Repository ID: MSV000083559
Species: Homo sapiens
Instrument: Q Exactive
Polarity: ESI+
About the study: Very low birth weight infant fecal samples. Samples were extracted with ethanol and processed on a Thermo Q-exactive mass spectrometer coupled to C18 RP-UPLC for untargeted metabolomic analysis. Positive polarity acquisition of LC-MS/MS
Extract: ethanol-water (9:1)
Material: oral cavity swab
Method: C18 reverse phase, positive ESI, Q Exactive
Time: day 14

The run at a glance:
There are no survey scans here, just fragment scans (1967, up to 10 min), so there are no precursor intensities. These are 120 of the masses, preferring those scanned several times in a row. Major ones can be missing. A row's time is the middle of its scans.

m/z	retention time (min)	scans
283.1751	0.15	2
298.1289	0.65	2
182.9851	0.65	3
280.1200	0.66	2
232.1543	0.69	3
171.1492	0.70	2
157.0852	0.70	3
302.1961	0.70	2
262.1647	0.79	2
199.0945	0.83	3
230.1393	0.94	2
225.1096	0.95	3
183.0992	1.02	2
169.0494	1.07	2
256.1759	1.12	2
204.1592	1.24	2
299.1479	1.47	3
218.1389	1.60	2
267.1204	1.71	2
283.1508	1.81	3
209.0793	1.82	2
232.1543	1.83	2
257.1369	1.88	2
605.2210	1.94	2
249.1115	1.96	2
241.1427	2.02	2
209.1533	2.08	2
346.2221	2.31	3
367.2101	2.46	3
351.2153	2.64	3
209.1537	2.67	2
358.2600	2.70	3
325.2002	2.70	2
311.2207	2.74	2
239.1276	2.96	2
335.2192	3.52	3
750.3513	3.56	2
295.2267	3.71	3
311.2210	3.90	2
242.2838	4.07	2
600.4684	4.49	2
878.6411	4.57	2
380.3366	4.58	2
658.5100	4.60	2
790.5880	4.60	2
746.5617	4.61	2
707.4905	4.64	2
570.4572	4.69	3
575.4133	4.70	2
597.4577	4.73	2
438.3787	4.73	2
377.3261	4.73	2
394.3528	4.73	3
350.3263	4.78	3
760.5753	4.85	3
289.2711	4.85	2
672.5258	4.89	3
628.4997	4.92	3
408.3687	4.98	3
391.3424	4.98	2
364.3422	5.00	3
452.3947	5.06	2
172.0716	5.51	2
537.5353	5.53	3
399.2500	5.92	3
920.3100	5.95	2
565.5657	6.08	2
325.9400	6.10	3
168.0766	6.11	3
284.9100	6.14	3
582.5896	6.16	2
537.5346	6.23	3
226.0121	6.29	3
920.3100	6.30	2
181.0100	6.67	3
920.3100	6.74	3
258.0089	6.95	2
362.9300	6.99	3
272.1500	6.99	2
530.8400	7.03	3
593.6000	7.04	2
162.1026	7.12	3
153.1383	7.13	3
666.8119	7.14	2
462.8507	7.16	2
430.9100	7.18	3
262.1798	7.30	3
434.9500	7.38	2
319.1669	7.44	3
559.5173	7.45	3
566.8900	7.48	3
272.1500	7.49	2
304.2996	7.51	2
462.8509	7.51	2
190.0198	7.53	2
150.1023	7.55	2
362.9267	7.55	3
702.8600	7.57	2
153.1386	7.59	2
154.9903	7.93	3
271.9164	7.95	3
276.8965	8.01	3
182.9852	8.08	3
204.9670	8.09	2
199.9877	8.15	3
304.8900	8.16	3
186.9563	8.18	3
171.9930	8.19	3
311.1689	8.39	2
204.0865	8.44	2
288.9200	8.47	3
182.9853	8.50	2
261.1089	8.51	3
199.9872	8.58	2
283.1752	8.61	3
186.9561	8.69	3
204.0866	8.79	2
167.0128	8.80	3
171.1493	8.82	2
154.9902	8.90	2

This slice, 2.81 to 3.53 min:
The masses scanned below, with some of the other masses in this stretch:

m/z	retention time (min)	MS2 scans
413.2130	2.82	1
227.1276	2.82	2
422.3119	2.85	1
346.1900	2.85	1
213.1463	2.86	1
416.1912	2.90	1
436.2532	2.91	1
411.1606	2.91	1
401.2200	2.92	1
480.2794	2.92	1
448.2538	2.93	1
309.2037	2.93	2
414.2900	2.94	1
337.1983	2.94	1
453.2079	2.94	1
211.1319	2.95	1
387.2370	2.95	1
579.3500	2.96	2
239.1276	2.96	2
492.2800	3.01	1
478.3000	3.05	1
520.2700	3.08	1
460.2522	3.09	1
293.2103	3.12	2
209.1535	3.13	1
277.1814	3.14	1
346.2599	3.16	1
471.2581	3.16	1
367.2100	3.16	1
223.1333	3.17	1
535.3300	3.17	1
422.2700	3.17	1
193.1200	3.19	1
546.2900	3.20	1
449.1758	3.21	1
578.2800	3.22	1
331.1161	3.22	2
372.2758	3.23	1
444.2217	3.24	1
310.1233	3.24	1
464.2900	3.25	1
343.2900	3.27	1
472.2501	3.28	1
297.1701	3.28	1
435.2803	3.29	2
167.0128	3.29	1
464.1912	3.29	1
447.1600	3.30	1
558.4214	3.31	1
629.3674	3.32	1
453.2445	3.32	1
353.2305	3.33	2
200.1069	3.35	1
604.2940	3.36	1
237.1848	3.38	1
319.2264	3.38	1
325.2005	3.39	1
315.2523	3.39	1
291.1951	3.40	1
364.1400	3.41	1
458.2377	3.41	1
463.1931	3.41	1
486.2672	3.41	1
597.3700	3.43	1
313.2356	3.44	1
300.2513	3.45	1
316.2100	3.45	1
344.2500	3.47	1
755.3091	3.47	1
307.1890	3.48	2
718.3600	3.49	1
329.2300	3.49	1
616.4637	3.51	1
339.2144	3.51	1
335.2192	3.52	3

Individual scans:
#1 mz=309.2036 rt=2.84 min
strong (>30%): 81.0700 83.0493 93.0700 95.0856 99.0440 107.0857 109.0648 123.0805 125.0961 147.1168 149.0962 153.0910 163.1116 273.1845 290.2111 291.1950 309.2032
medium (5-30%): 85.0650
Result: Low-mass fragments fit 107.0857 C8H11+, 95.0856 C7H11+, 93.0700 C7H9+, 81.0700 C6H9+. Candidate ion formulas, none certain: C16H30NaO4+ 0.20. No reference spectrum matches.

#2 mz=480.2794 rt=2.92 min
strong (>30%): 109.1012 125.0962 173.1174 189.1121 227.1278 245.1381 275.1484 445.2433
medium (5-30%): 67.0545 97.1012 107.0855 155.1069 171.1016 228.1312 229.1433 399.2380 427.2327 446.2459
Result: Tentative composition C22H42NO10+.
Assigned peaks: 445.2433 C22H37O9+ (loss of H2O + NH3); 427.2327 C22H35O8+ (loss of 2 H2O + NH3); 399.2380 C21H35O7+; 275.1484 C13H23O6+; 245.1381 C12H21O5+; 229.1433 C12H21O4+; 227.1278 C12H19O4+; 189.1121 C9H17O4+; 173.1174 C9H17O3+; 171.1016 C9H15O3+; 155.1069 C9H15O2+; 125.0962 C8H13O+; 109.1012 C8H13+; 107.0855 C8H11+; 97.1012 C7H13+; 67.0545 C5H7+

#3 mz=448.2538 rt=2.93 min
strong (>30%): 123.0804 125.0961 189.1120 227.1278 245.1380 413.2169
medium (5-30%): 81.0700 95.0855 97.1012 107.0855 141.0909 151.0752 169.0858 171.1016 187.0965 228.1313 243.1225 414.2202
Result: Tentative composition C21H38NO9+.
Assigned peaks: 413.2169 C21H33O8+ (loss of H2O + NH3); 245.1380 C12H21O5+; 243.1225 C12H19O5+; 227.1278 C12H19O4+; 189.1120 C9H17O4+; 187.0965 C9H15O4+; 171.1016 C9H15O3+; 169.0858 C9H13O3+; 151.0752 C9H11O2+; 141.0909 C8H13O2+; 125.0961 C8H13O+; 123.0804 C8H11O+; 107.0855 C8H11+; 97.1012 C7H13+; 95.0855 C7H11+; 81.0700 C6H9+

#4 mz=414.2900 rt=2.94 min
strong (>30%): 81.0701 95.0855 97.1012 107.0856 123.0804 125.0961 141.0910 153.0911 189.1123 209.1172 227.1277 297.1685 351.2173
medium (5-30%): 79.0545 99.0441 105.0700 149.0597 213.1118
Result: Low-mass fragments fit 107.0856 C8H11+, 105.0700 C8H9+, 97.1012 C7H13+, 95.0855 C7H11+, 81.0701 C6H9+, 79.0545 C6H7+. No confident formula. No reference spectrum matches.

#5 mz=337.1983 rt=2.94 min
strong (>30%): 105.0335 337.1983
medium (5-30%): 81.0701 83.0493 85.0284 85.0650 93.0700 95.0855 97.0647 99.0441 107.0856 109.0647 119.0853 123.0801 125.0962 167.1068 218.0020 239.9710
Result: Tentative composition C19H29O5+. This scan alone may not settle the call. Confidence 0.62.
Assigned peaks: 337.1983 C19H29O5+ precursor; 167.1068 C10H15O2+; 125.0962 C8H13O+; 123.0801 C8H11O+; 119.0853 C9H11+; 109.0647 C7H9O+; 107.0856 C8H11+; 105.0335 C7H5O+; 99.0441 C5H7O2+; 97.0647 C6H9O+; 95.0855 C7H11+; 93.0700 C7H9+; 85.0650 C5H9O+; 85.0284 C4H5O2+; 83.0493 C5H7O+; 81.0701 C6H9+

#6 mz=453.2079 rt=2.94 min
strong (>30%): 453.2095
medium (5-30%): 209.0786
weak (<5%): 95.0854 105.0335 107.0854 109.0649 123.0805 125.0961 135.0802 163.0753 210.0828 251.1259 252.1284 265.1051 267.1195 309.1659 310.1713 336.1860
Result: C21H34NaO9+; most likely C21H34O9 as [M+Na]+. No structure assigned. Confidence 0.85.
Assigned peaks: 453.2095 C21H34NaO9+ precursor; 309.1659 C15H26NaO5+; 267.1195 C12H20NaO5+; 265.1051 C12H18NaO5+; 251.1259 C12H20NaO4+; 209.0786 C9H14NaO4+; 163.0753 C10H11O2+; 135.0802 C9H11O+; 125.0961 C8H13O+; 123.0805 C8H11O+; 109.0649 C7H9O+; 107.0854 C8H11+; 105.0335 C7H5O+; 95.0854 C7H11+

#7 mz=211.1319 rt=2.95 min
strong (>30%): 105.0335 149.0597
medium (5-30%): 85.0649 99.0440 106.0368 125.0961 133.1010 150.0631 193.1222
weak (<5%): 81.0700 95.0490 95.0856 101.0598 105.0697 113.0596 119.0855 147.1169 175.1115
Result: C12H19O3+; most likely C12H18O3 as [M+H]+. No structure assigned. Confidence 0.80.
Assigned peaks: 193.1222 C12H17O2+ (loss of H2O); 149.0597 C9H9O2+; 133.1010 C10H13+ (loss of C2H6O3); 125.0961 C8H13O+ (loss of C4H6O2); 113.0596 C6H9O2+ (loss of C6H10O); 105.0335 C7H5O+; 101.0598 C5H9O2+; 99.0440 C5H7O2+; 85.0649 C5H9O+

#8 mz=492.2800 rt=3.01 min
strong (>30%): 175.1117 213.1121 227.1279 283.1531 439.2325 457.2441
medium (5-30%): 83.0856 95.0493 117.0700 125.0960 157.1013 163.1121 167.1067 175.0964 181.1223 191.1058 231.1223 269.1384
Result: Tentative composition C23H42NO10+. Confidence 0.81.
Assigned peaks: 457.2441 C23H37O9+ (loss of H2O + NH3); 439.2325 C23H35O8+ (loss of 2 H2O + NH3); 283.1531 C15H23O5+; 269.1384 C14H21O5+; 231.1223 C11H19O5+; 227.1279 C12H19O4+; 213.1121 C11H17O4+; 191.1058 C12H15O2+; 181.1223 C11H17O2+; 175.1117 C12H15O+; 175.0964 C8H15O4+; 167.1067 C10H15O2+; 163.1121 C11H15O+; 157.1013 C12H13+; 125.0960 C8H13O+; 117.0700 C9H9+; 95.0493 C6H7O+; 83.0856 C6H11+

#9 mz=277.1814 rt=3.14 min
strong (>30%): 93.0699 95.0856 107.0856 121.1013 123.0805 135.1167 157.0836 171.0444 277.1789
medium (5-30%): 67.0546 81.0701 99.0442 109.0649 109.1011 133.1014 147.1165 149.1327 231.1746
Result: Tentative composition C17H25O3+. This scan alone may not settle the call. Confidence 0.71.
Assigned peaks: 277.1789 C17H25O3+ precursor; 231.1746 C16H23O+ (loss of CH2O2); 149.1327 C11H17+; 147.1165 C11H15+; 135.1167 C10H15+; 133.1014 C10H13+; 123.0805 C8H11O+; 121.1013 C9H13+; 109.1011 C8H13+; 109.0649 C7H9O+; 107.0856 C8H11+; 99.0442 C5H7O2+; 95.0856 C7H11+; 93.0699 C7H9+; 81.0701 C6H9+; 67.0546 C5H7+

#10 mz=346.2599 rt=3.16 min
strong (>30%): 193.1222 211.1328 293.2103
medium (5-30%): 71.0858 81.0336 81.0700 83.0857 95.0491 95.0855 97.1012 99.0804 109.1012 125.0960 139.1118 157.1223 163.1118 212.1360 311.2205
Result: C18H36NO5+; most likely C18H32O5 as [M+NH4]+. No structure assigned. Confidence 0.94.
Assigned peaks: 311.2205 C18H31O4+ (loss of H2O + NH3); 293.2103 C18H29O3+ (loss of 2 H2O + NH3); 163.1118 C11H15O+; 157.1223 C9H17O2+; 139.1118 C9H15O+; 125.0960 C8H13O+; 109.1012 C8H13+; 99.0804 C6H11O+; 97.1012 C7H13+; 95.0855 C7H11+; 95.0491 C6H7O+; 83.0857 C6H11+; 81.0700 C6H9+; 81.0336 C5H5O+; 71.0858 C5H11+

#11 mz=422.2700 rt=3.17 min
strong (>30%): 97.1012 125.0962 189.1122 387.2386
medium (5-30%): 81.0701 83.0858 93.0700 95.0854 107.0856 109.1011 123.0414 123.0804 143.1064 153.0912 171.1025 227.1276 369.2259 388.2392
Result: Low-mass fragments fit 109.1011 C8H13+, 107.0856 C8H11+, 97.1012 C7H13+, 95.0854 C7H11+, 93.0700 C7H9+, 83.0858 C6H11+, 81.0701 C6H9+. No confident formula. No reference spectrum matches.

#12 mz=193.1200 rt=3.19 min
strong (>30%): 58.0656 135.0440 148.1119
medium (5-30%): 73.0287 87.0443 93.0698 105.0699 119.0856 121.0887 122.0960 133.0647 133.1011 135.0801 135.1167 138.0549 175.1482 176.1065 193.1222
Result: Low-mass fragments fit 148.1119 C10H14N+, 122.0960 C8H12N+, 119.0856 C9H11+, 87.0443 C4H7O2+, 73.0287 C3H5O2+, 58.0656 C3H8N+. No confident formula. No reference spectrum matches.

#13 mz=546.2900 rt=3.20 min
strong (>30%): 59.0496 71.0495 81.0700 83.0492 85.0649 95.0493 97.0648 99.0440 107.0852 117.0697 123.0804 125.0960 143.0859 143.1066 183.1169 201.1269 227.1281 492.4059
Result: Low-mass fragments fit 143.0859 C11H11+, 117.0697 C9H9+, 107.0852 C8H11+, 81.0700 C6H9+, 71.0495 C4H7O+, 59.0496 C3H7O+. Candidate ion formulas, none certain: C26H44NO11+ 0.28. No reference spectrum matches.

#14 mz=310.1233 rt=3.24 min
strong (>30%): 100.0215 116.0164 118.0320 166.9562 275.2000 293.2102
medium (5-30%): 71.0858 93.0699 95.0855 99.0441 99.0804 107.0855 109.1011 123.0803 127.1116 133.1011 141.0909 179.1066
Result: C12H25NO4PS+; most likely C12H24NO4PS as [M+H]+. No structure assigned. This scan alone may not settle the call. Confidence 0.77.
Assigned peaks: 166.9562 C3H4O4PS+; 133.1011 C10H13+; 127.1116 C8H15O+; 123.0803 C8H11O+; 118.0320 C4H8NOS+; 116.0164 C4H6NOS+; 109.1011 C8H13+; 107.0855 C8H11+; 100.0215 C4H6NS+; 99.0804 C6H11O+; 95.0855 C7H11+; 93.0699 C7H9+; 71.0858 C5H11+

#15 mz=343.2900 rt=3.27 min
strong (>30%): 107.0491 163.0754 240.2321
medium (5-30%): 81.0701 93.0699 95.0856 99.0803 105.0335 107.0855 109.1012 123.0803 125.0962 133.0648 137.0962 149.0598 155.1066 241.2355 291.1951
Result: Low-mass fragments fit 109.1012 C8H13+, 107.0855 C8H11+, 95.0856 C7H11+, 93.0699 C7H9+, 81.0701 C6H9+. No confident formula. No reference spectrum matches.

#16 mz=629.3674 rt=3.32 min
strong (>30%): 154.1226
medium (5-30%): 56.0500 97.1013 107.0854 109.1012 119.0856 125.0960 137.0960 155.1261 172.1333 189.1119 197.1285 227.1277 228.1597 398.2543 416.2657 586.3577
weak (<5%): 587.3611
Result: C31H53N2O11+; most likely C31H52N2O11 as [M+H]+. No structure assigned. Confidence 0.81.
Assigned peaks: 586.3577 C30H52NO10+ (loss of HNCO); 416.2657 C21H38NO7+; 398.2543 C21H36NO6+; 228.1597 C12H22NO3+; 227.1277 C12H19O4+; 197.1285 C10H17N2O2+; 189.1119 C9H17O4+; 172.1333 C9H18NO2+; 154.1226 C9H16NO+; 137.0960 C9H13O+; 125.0960 C8H13O+; 119.0856 C9H11+; 109.1012 C8H13+; 107.0854 C8H11+; 97.1013 C7H13+; 56.0500 C3H6N+

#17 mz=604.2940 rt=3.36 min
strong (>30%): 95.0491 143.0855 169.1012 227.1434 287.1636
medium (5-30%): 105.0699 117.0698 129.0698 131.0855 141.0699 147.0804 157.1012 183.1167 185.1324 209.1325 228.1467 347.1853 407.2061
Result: C28H46NO13+; most likely C28H42O13 as [M+NH4]+. No structure assigned. Confidence 0.99.
Assigned peaks: 407.2061 C22H31O7+; 347.1853 C20H27O5+; 287.1636 C18H23O3+; 227.1434 C16H19O+; 209.1325 C16H17+; 185.1324 C14H17+; 183.1167 C14H15+; 169.1012 C13H13+; 157.1012 C12H13+; 147.0804 C10H11O+; 143.0855 C11H11+; 141.0699 C11H9+; 131.0855 C10H11+; 129.0698 C10H9+; 117.0698 C9H9+; 105.0699 C8H9+; 95.0491 C6H7O+

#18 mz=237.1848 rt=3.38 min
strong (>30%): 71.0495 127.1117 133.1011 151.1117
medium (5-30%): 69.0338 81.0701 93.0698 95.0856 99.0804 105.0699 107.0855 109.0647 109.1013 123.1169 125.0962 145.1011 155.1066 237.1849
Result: Composition C15H25O2+; not identified further. Confidence 1.00.
Assigned peaks: 237.1849 C15H25O2+ precursor; 155.1066 C9H15O2+ (loss of C6H10); 151.1117 C10H15O+ (loss of C5H10O); 133.1011 C10H13+; 127.1117 C8H15O+; 125.0962 C8H13O+; 123.1169 C9H15+; 109.1013 C8H13+; 109.0647 C7H9O+; 107.0855 C8H11+; 105.0699 C8H9+; 99.0804 C6H11O+; 95.0856 C7H11+; 93.0698 C7H9+; 81.0701 C6H9+; 71.0495 C4H7O+; 69.0338 C4H5O+

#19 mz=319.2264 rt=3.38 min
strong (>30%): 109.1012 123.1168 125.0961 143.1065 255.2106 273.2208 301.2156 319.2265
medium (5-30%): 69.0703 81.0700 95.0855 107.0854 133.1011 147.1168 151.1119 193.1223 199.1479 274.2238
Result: C20H31O3+; most likely C20H30O3 as [M+H]+. No structure assigned. Confidence 0.79.
Assigned peaks: 319.2265 C20H31O3+ precursor; 301.2156 C20H29O2+ (loss of H2O); 273.2208 C19H29O+ (loss of CH2O2); 255.2106 C19H27+ (loss of CH2O2 + H2O); 199.1479 C15H19+; 193.1223 C12H17O2+; 151.1119 C10H15O+; 147.1168 C11H15+; 143.1065 C8H15O2+; 133.1011 C10H13+; 125.0961 C8H13O+; 123.1168 C9H15+; 109.1012 C8H13+; 107.0854 C8H11+; 95.0855 C7H11+; 81.0700 C6H9+; 69.0703 C5H9+
Structure candidates, most likely first: Isosteviol, CC12CCC3C(CCC4C(C)(C(=O)O)CCCC34C)(CC1=O)C2 as [M+H]+ 0.12; Steviol, C=C1CC23CCC4C(C)(C(=O)O)CCCC4(C)C2CCC1(O)C3 as [M+H]+ 0.09; C=C1CCC2C(C)(C(=O)O)CCCC2(C)C1CCC(=CCO)CO as [M+H-H2O]+ 0.07; CC(C)C1=CC2(O)CCC3C(C)(C)CCCC34C(=O)OC24CC1 as [M+H]+ 0.05; something else 0.67

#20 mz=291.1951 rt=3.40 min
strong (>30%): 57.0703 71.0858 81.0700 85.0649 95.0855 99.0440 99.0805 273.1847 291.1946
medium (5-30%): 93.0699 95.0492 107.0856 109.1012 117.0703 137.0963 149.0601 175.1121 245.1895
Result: Level 3: related to FA 18:3;O, with -H4 (-4.0313 Da). Formula C18H26O3, [M+H]+. The link is tentative.
Assigned peaks: 291.1946 C18H27O3+ precursor; 273.1847 C18H25O2+ (loss of H2O); 175.1121 C12H15O+; 137.0963 C9H13O+; 117.0703 C9H9+; 109.1012 C8H13+; 107.0856 C8H11+; 99.0805 C6H11O+; 95.0855 C7H11+; 95.0492 C6H7O+; 93.0699 C7H9+; 81.0700 C6H9+; 71.0858 C5H11+; 57.0703 C4H9+

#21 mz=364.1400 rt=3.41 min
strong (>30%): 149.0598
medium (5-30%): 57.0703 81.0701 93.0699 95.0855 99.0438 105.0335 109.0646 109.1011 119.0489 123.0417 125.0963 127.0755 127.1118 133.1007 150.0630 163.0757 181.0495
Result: C18H22NO7+; most likely C18H18O7 as [M+NH4]+. No structure assigned. Confidence 0.87.
Assigned peaks: 181.0495 C9H9O4+; 163.0757 C10H11O2+; 149.0598 C9H9O2+; 133.1007 C10H13+; 127.1118 C8H15O+; 127.0755 C7H11O2+; 125.0963 C8H13O+; 119.0489 C8H7O+; 109.1011 C8H13+; 109.0646 C7H9O+; 105.0335 C7H5O+; 99.0438 C5H7O2+; 95.0855 C7H11+; 93.0699 C7H9+; 81.0701 C6H9+; 57.0703 C4H9+

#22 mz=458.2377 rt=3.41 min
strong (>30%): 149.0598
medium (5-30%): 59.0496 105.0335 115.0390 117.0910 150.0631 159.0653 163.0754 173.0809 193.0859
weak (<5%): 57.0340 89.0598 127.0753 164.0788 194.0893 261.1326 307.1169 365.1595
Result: C22H36NO9+; most likely C22H32O9 as [M+NH4]+. No structure assigned. Confidence 0.96.
Assigned peaks: 365.1595 C19H25O7+; 193.0859 C11H13O3+; 173.0809 C8H13O4+; 163.0754 C10H11O2+; 159.0653 C7H11O4+; 149.0598 C9H9O2+; 117.0910 C6H13O2+; 115.0390 C5H7O3+; 105.0335 C7H5O+; 89.0598 C4H9O2+; 59.0496 C3H7O+

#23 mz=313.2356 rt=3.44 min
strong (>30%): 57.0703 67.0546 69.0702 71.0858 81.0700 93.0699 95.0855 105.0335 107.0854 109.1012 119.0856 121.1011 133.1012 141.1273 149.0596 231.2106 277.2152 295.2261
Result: Composition C18H33O4+; not identified further. Confidence 1.00.
Assigned peaks: 295.2261 C18H31O3+ (loss of H2O); 277.2152 C18H29O2+ (loss of 2 H2O); 231.2106 C17H27+; 149.0596 C9H9O2+; 141.1273 C9H17O+; 133.1012 C10H13+; 121.1011 C9H13+; 119.0856 C9H11+; 109.1012 C8H13+; 107.0854 C8H11+; 105.0335 C7H5O+; 95.0855 C7H11+; 93.0699 C7H9+; 81.0700 C6H9+; 71.0858 C5H11+; 69.0702 C5H9+; 67.0546 C5H7+; 57.0703 C4H9+

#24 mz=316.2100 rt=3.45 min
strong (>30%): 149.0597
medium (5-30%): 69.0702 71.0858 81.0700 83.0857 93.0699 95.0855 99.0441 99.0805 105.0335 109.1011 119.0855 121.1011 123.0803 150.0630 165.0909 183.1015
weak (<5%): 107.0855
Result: C16H30NO5+; most likely C16H26O5 as [M+NH4]+. No structure assigned. Confidence 0.93.
Assigned peaks: 183.1015 C10H15O3+; 165.0909 C10H13O2+; 149.0597 C9H9O2+; 123.0803 C8H11O+; 121.1011 C9H13+; 119.0855 C9H11+; 109.1011 C8H13+; 107.0855 C8H11+; 105.0335 C7H5O+; 99.0805 C6H11O+; 99.0441 C5H7O2+; 95.0855 C7H11+; 93.0699 C7H9+; 83.0857 C6H11+; 81.0700 C6H9+; 71.0858 C5H11+; 69.0702 C5H9+

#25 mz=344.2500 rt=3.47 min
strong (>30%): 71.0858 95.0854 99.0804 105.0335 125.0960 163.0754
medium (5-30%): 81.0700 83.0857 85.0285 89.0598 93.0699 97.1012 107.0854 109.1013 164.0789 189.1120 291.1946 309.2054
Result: Low-mass fragments fit 109.1013 C8H13+, 107.0854 C8H11+, 97.1012 C7H13+, 95.0854 C7H11+, 93.0699 C7H9+, 89.0598 C4H9O2+, 85.0285 C4H5O2+, 83.0857 C6H11+, 81.0700 C6H9+, 71.0858 C5H11+. Commonly read as 89.0598 (polyethylene glycol unit), though other structures fit. No confident formula. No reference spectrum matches.

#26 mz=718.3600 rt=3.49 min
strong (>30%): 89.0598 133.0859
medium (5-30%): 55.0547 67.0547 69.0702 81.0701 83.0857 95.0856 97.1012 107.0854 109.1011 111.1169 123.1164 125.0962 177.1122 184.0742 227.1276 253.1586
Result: Low-mass fragments fit 123.1164 C9H15+, 111.1169 C8H15+, 109.1011 C8H13+, 107.0854 C8H11+, 97.1012 C7H13+, 95.0856 C7H11+, 89.0598 C4H9O2+, 83.0857 C6H11+, 81.0701 C6H9+, 69.0702 C5H9+, 67.0547 C5H7+, 55.0547 C4H7+. Commonly read as 89.0598 (polyethylene glycol unit), though other structures fit. Candidate ion formulas, none certain: C41H52NO10+ 0.12. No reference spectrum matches.

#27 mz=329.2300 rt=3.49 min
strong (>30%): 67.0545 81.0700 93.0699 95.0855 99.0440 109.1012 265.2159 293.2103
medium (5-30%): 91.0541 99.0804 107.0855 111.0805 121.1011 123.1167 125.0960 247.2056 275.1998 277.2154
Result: C18H33O5+; most likely C18H32O5 as [M+H]+. No structure assigned. Confidence 0.91.
Assigned peaks: 293.2103 C18H29O3+ (loss of 2 H2O); 275.1998 C18H27O2+ (loss of 3 H2O); 265.2159 C17H29O2+ (loss of CH2O2 + H2O); 247.2056 C17H27O+; 125.0960 C8H13O+; 123.1167 C9H15+; 121.1011 C9H13+; 111.0805 C7H11O+; 109.1012 C8H13+; 107.0855 C8H11+; 99.0804 C6H11O+; 99.0440 C5H7O2+; 95.0855 C7H11+; 93.0699 C7H9+; 91.0541 C7H7+; 81.0700 C6H9+; 67.0545 C5H7+

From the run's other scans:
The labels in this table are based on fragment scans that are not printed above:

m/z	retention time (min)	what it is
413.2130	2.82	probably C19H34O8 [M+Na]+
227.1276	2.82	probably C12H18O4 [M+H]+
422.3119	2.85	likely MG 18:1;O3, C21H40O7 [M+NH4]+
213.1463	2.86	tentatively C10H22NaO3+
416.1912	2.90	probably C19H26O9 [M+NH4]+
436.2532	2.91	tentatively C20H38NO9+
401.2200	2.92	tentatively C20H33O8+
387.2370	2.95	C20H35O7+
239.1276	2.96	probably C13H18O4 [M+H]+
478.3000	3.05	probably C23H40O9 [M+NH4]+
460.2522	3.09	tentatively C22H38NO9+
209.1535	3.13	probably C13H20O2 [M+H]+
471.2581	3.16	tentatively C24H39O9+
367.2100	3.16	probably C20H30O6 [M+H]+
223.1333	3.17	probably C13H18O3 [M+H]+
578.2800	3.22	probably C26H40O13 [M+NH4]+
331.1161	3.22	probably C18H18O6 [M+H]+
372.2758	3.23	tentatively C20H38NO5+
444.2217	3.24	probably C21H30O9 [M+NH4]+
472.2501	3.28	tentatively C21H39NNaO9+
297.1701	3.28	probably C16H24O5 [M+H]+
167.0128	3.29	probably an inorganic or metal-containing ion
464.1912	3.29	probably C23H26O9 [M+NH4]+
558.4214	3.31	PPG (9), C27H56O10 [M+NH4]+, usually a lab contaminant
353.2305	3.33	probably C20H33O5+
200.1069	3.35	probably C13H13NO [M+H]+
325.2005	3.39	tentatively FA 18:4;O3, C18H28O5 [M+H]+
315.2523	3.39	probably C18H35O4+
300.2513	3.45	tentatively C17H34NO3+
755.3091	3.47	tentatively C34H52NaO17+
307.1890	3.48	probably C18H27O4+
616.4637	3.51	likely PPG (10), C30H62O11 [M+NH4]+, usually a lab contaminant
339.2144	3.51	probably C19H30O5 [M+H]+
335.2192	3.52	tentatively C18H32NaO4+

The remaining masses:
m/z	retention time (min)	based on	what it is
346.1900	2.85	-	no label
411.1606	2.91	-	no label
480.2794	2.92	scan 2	tentatively C22H42NO10+
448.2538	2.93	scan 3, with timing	probably [M+NH4]+ of the molecule that gives 453.2079 (C21H34O9)
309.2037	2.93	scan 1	no label
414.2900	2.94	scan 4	no label
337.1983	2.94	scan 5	tentatively C19H29O5+
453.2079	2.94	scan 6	probably C21H34O9 [M+Na]+
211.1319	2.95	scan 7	probably C12H18O3 [M+H]+
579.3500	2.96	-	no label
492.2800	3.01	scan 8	tentatively C23H42NO10+
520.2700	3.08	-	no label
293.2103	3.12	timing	probably [M+H-2H2O]+ of the molecule that gives 346.2599 (C18H32O5)
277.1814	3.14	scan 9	tentatively C17H25O3+
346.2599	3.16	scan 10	probably C18H32O5 [M+NH4]+
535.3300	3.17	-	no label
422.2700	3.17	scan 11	no label
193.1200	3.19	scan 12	no label
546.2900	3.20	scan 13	no label
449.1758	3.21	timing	probably [M+Na]+ of the molecule that gives 444.2217 (C21H30O9)
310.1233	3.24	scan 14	probably C12H24NO4PS [M+H]+
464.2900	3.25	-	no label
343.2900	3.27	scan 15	no label
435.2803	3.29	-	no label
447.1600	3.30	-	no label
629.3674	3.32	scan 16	probably C31H52N2O11 [M+H]+
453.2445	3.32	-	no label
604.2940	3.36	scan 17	probably C28H42O13 [M+NH4]+
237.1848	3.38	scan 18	C15H25O2+
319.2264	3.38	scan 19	probably C20H30O3 [M+H]+
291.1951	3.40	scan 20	probably C18H26O3 [M+H]+
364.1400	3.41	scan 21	probably C18H18O7 [M+NH4]+
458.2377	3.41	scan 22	probably C22H32O9 [M+NH4]+
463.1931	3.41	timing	probably [M+Na]+ of the molecule that gives 458.2377 (C22H32O9)
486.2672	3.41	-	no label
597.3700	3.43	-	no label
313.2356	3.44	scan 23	C18H33O4+
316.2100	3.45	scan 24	probably C16H26O5 [M+NH4]+
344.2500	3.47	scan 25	no label
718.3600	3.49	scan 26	no label
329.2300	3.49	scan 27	probably C18H32O5 [M+H]+

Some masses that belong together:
- At 2.94 min, 2 masses probably come from one molecule, C21H34O9: 453.2079 [M+Na]+ and 448.2538 [M+NH4]+.
- At 3.16 min, 2 masses probably come from one molecule, C18H32O5: 346.2599 [M+NH4]+ and 293.2103 [M+H-2H2O]+.
- At 3.24 min, 2 masses probably come from one molecule, C21H30O9: 444.2217 [M+NH4]+ and 449.1758 [M+Na]+.
- At 3.41 min, 2 masses probably come from one molecule, C22H32O9: 458.2377 [M+NH4]+ and 463.1931 [M+Na]+.